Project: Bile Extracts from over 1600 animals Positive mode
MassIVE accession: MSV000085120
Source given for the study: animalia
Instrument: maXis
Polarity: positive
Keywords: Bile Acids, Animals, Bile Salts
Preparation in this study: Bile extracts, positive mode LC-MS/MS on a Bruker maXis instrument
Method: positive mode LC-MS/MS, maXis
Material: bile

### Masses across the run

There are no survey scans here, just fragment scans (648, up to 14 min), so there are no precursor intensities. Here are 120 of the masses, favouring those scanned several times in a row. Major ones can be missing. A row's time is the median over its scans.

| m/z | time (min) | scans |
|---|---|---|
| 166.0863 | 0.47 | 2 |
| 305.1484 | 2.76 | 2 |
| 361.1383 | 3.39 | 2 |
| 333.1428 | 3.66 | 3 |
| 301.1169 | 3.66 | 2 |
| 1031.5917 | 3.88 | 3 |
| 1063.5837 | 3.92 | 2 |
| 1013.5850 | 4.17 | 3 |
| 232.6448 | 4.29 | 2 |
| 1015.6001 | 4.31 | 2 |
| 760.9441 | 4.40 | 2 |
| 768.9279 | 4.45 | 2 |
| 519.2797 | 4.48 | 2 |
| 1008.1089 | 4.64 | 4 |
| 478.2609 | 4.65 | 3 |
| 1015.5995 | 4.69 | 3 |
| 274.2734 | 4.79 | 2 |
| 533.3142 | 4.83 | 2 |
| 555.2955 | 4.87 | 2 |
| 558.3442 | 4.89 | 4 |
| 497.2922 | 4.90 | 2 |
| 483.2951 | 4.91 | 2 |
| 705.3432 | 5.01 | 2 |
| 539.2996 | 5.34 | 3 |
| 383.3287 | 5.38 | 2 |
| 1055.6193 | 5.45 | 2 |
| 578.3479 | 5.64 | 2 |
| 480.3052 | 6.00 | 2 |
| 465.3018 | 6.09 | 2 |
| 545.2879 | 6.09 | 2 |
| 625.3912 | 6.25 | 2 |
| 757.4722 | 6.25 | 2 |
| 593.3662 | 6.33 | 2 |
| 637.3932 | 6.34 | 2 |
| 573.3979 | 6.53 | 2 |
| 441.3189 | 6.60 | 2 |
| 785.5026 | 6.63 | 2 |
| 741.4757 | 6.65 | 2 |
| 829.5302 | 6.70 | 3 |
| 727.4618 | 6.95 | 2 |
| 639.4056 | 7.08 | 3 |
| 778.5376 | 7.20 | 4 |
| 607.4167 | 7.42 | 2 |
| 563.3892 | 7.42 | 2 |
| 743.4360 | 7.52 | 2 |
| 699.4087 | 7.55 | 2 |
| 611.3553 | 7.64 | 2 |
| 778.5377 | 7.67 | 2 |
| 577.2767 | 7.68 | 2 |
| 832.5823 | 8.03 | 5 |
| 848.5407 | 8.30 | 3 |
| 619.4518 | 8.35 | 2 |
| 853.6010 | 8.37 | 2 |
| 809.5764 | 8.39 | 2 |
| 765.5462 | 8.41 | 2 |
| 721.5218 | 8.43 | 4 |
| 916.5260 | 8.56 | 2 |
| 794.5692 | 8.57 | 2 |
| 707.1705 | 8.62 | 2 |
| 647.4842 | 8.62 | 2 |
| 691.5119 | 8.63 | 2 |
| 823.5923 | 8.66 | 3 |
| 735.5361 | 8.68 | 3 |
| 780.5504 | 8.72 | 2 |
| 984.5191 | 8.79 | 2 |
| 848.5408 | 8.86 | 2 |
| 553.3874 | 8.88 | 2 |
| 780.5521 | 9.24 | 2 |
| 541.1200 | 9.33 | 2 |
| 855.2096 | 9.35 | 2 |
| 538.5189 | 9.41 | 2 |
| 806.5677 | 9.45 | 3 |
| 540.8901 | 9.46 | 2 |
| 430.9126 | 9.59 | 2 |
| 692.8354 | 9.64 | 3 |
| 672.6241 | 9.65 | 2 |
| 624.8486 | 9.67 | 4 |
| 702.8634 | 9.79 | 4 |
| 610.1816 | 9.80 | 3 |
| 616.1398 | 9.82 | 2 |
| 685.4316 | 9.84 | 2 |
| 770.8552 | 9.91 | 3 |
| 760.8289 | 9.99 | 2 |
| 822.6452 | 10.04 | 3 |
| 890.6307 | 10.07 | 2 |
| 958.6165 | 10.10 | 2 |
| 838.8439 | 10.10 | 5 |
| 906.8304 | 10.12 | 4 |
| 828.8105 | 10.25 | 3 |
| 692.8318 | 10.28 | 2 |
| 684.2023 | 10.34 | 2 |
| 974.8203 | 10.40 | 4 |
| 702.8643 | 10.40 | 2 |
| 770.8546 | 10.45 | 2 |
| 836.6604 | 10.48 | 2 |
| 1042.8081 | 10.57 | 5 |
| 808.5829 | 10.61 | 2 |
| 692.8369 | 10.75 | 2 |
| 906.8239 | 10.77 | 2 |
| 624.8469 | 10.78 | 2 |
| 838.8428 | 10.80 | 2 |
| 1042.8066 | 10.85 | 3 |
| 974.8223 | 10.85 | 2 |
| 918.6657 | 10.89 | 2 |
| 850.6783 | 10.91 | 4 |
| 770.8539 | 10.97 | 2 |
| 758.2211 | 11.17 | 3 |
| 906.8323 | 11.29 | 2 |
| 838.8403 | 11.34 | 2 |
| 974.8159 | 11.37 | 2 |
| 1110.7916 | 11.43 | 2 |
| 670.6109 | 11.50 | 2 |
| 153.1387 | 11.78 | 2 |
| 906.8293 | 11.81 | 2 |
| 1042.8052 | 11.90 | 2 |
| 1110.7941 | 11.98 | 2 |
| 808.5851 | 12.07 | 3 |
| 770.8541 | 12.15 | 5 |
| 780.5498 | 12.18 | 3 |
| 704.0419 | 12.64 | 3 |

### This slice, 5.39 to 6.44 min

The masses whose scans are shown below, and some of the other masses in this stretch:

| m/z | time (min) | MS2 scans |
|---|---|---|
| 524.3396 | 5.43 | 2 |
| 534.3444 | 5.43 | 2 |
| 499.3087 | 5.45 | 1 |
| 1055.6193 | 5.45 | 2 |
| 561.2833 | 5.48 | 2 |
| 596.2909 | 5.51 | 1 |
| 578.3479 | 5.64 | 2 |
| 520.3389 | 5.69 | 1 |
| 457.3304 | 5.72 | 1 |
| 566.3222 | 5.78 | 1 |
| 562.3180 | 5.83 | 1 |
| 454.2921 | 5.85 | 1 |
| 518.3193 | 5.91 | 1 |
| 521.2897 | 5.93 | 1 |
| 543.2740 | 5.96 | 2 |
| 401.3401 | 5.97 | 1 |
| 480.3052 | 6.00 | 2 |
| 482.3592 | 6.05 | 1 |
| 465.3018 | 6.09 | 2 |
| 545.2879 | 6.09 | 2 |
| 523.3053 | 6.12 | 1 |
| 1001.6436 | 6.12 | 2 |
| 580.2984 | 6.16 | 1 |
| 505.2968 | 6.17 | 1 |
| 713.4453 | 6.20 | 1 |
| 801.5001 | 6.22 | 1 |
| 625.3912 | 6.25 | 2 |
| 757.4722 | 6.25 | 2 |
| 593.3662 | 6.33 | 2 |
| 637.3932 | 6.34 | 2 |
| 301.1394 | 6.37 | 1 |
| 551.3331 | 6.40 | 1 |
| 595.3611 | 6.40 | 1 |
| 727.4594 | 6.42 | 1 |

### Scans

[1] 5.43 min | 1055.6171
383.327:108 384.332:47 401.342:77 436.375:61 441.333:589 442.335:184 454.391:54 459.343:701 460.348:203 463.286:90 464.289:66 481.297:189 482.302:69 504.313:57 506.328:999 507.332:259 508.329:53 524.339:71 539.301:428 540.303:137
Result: Ion C54H96NaO14S2+, likely [2M+Na]+ of C27H48O7S; structure open. Class: Steroids and steroid derivatives. This ion alone may not settle the call.

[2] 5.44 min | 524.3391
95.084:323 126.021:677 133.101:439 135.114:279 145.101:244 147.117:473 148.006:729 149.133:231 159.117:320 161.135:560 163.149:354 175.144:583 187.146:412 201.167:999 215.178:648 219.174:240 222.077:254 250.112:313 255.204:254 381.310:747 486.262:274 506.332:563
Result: Peaks explained: 201.167 C12H25S+, 148.006 C4H6NO3S+. [M+H-H2O]+ of C29H51NO6S; a weak lead is 3alpha,7alpha-dihydroxy-5beta-cholestan-26-oyl taurine, CC(CCCC(C)C1CCC2C3C(O)CC4CC(O)CCC4(C)C3CCC12C)C(=O)NCCS(=O)(=O)O or something close to it. Class: Steroids and steroid derivatives.
Structure candidates for C29H51NO6S [M+H-H2O]+, most likely first: 3alpha,7alpha-dihydroxy-5beta-cholestan-26-oyl taurine, CC(CCCC(C)C1CCC2C3C(O)CC4CC(O)CCC4(C)C3CCC12C)C(=O)NCCS(=O)(=O)O 41% | not listed 59%

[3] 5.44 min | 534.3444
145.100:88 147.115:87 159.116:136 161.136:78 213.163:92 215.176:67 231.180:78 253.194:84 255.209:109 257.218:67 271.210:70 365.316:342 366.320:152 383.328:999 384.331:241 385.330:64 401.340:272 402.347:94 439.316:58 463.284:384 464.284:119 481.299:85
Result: Tentative composition C27H52NO7S+.

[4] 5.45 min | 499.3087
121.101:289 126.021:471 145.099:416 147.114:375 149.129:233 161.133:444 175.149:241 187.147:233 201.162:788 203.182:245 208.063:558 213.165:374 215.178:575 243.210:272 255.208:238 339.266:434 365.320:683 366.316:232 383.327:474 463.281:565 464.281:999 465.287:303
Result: Elutes with scan 1, and together they fit one molecule, C27H48O7S, as [2M+Na]+ there and [M+H-H2O]+ here. So this ion is probably C27H47O6S+.

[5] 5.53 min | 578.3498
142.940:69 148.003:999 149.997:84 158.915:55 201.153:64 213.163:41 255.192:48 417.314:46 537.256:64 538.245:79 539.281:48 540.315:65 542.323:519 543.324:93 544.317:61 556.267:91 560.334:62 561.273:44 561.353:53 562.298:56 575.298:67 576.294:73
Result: Peaks explained: 560.334 C30H51NNaO5S+, 149.997 C5H5NNaOS+, 142.940 C2NaO4S+. Tentative composition C30H53NNaO6S+.

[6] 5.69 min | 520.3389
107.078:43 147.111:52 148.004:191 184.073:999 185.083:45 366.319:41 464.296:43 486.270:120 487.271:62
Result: A weak lead: LPC 18:2, C26H50NO7P, [M+H]+.

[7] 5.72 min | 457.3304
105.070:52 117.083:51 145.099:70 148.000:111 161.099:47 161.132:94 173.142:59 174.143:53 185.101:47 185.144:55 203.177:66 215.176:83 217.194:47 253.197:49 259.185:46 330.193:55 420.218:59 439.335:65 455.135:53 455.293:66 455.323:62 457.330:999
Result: Tentative composition C29H45O4+. This scan alone may not settle the call.

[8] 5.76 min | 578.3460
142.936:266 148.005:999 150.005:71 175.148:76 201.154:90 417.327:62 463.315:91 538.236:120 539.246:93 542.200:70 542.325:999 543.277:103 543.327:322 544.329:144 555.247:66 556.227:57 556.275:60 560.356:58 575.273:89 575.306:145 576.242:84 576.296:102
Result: The ion is C30H53NNaO6S+.

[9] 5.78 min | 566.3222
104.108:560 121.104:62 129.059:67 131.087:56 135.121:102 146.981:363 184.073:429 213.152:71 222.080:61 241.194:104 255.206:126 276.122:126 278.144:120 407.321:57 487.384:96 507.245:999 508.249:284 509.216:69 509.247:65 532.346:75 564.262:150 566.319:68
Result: Ion C28H50NNaO7P+, likely [M+Na]+ of C28H50NO7P; structure open. Class: Glycerophospholipids.

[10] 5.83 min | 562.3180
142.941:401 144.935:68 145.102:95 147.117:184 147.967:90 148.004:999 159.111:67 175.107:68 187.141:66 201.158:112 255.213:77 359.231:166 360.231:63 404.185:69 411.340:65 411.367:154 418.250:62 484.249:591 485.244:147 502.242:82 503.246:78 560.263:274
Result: Tentative composition C29H49NNaO6S+.

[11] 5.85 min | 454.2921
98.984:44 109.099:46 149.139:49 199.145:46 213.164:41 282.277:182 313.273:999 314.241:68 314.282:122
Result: LPE 16:0, C21H44NO7P, [M+H]+; lysophosphatidylethanolamine by its class-specific fragments. The spectrum gives chain length, not branching or attachment site.

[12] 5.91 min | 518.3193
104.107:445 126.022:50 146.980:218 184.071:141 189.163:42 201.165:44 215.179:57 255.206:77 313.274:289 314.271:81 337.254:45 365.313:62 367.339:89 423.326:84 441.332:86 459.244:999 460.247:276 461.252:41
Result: [M+Na]+ of LPC 16:0, C24H50NO7P.

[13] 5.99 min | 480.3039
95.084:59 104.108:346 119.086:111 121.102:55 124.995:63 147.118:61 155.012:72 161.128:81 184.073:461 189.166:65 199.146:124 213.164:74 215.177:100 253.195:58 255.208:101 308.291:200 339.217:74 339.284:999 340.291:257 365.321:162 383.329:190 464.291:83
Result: Tentative composition C23H47NO7P+. Class: Glycerophospholipids.

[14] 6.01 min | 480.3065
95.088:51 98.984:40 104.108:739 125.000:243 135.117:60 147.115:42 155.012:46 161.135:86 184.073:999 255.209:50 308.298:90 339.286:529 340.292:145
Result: Assigned product ions: 184.073 C5H15NO4P+, 104.108 C5H14NO+. The ion is C23H47NO7P+. Class: Glycerophospholipids.

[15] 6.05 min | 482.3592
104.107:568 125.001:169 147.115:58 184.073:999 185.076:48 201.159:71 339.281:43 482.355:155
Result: Likely the lipid LPC O-16:0 (C24H52NO6P, [M+H]+).

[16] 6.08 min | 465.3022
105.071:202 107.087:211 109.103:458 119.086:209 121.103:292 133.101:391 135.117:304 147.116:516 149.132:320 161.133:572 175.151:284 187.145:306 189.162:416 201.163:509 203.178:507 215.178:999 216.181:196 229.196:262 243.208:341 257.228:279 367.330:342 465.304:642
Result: Peaks explained: 215.178 C16H23+, 203.178 C15H23+, 201.163 C15H21+, 189.162 C14H21+, 161.133 C12H17+, 147.116 C11H15+. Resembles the [M+H-2H2O]+ spectrum of 5beta-Cholestane-3alpha,7alpha,26-triol (CC(CO)CCCC(C)C1CCC2C3C(O)CC4CC(O)CCC4(C)C3CCC12C, m/z 385.3465); the precursor differs by +O3S. That gives C27H45O4S+. Most simply sulfate added, position undetermined. The scaffold is a hypothesis.

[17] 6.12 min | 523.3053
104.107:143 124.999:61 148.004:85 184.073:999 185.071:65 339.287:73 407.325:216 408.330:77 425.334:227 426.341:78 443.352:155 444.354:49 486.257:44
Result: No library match. No formula scored well. Precursor loses SO3 to 443.352. By mass alone: 104.107 C5H14NO+.

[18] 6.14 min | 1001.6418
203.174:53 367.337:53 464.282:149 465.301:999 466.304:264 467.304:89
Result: Tentative composition C54H97O12S2+. Class: Steroids and steroid derivatives.
Structure candidates for C27H48O6S [2M+H]+, most likely first: CC(C)C(CCC(C)C1CCC2C3C(O)CC4CC(O)CCC4(C)C3CCC12C)OS(=O)(=O)O 10% | CC(CCCC(C)C1CCC2C3C(O)CC4CC(O)CCC4(C)C3CCC12C)COS(=O)(=O)O (in silico) 7% | not listed 83%

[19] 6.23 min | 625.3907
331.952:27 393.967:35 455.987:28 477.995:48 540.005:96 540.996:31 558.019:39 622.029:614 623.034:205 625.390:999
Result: Tentative composition C30H59NO10P+. The selected precursor is its M+1 isotope peak.

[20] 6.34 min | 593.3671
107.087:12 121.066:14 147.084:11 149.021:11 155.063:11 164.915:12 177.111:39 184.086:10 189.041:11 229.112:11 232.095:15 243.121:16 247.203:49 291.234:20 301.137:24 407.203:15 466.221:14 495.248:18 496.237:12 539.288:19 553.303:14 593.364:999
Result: The ion is C33H53O9+. This scan alone may not settle the call.

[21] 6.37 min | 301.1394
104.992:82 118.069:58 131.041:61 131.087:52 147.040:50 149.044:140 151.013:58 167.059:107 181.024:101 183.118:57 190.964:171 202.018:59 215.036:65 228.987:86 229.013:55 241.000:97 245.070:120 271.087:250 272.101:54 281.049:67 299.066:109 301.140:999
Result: Tentative composition C16H22NaO4+. This scan alone may not settle the call.

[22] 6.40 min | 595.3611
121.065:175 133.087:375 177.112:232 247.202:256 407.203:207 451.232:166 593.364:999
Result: Tentative composition C33H53O9+. The selected precursor is its M+2 isotope peak.

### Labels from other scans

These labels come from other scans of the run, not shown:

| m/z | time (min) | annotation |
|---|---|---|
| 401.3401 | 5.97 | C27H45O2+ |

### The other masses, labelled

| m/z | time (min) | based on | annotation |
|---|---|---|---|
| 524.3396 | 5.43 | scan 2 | tentatively 3alpha,7alpha-dihydroxy-5beta-cholestan-26-oyl taurine or an isomer, C29H51NO6S [M+H-H2O]+ |
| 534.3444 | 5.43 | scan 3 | tentatively C27H52NO7S+ |
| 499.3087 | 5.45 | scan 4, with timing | probably [M+H-H2O]+ of the molecule that gives 1055.6193 (C27H48O7S) |
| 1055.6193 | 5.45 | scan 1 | probably C27H48O7S [2M+Na]+ |
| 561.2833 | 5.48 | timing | probably [M+2Na-H]+ of the molecule that gives 1055.6193 (C27H48O7S) |
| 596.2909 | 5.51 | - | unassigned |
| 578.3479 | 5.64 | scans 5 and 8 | tentatively C30H53NNaO6S+ |
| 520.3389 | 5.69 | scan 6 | tentatively LPC 18:2, C26H50NO7P [M+H]+ |
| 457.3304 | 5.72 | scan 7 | tentatively C29H45O4+ |
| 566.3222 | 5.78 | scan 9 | probably C28H50NO7P [M+Na]+ |
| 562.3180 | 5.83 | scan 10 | tentatively C29H49NNaO6S+ |
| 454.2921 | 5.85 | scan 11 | LPE 16:0, C21H44NO7P [M+H]+ |
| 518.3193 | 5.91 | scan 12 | LPC 16:0, C24H50NO7P [M+Na]+ |
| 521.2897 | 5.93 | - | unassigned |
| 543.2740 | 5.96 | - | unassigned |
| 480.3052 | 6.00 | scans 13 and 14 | tentatively C23H47NO7P+ |
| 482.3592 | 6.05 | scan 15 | likely LPC O-16:0, C24H52NO6P [M+H]+ |
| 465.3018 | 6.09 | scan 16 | C27H45O4S+ |
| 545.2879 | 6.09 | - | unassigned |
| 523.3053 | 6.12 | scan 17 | unassigned |
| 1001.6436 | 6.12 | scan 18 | tentatively C54H97O12S2+ |
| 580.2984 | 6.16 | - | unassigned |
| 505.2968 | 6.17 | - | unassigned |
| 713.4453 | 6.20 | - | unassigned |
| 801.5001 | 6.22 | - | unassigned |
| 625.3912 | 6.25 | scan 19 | perhaps an isotope peak of C30H59NO10P+ |
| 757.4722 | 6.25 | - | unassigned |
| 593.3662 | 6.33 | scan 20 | probably C33H53O9+ |
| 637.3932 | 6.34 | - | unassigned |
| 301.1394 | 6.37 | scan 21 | tentatively C16H22NaO4+ |
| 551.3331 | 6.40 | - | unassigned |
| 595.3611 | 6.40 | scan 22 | perhaps an isotope peak of C33H53O9+ |
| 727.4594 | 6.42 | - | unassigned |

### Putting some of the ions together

- At 5.45 min, 3 masses probably come from one molecule, C27H48O7S: 1055.6193 [2M+Na]+, 499.3087 [M+H-H2O]+ and 561.2833 [M+2Na-H]+.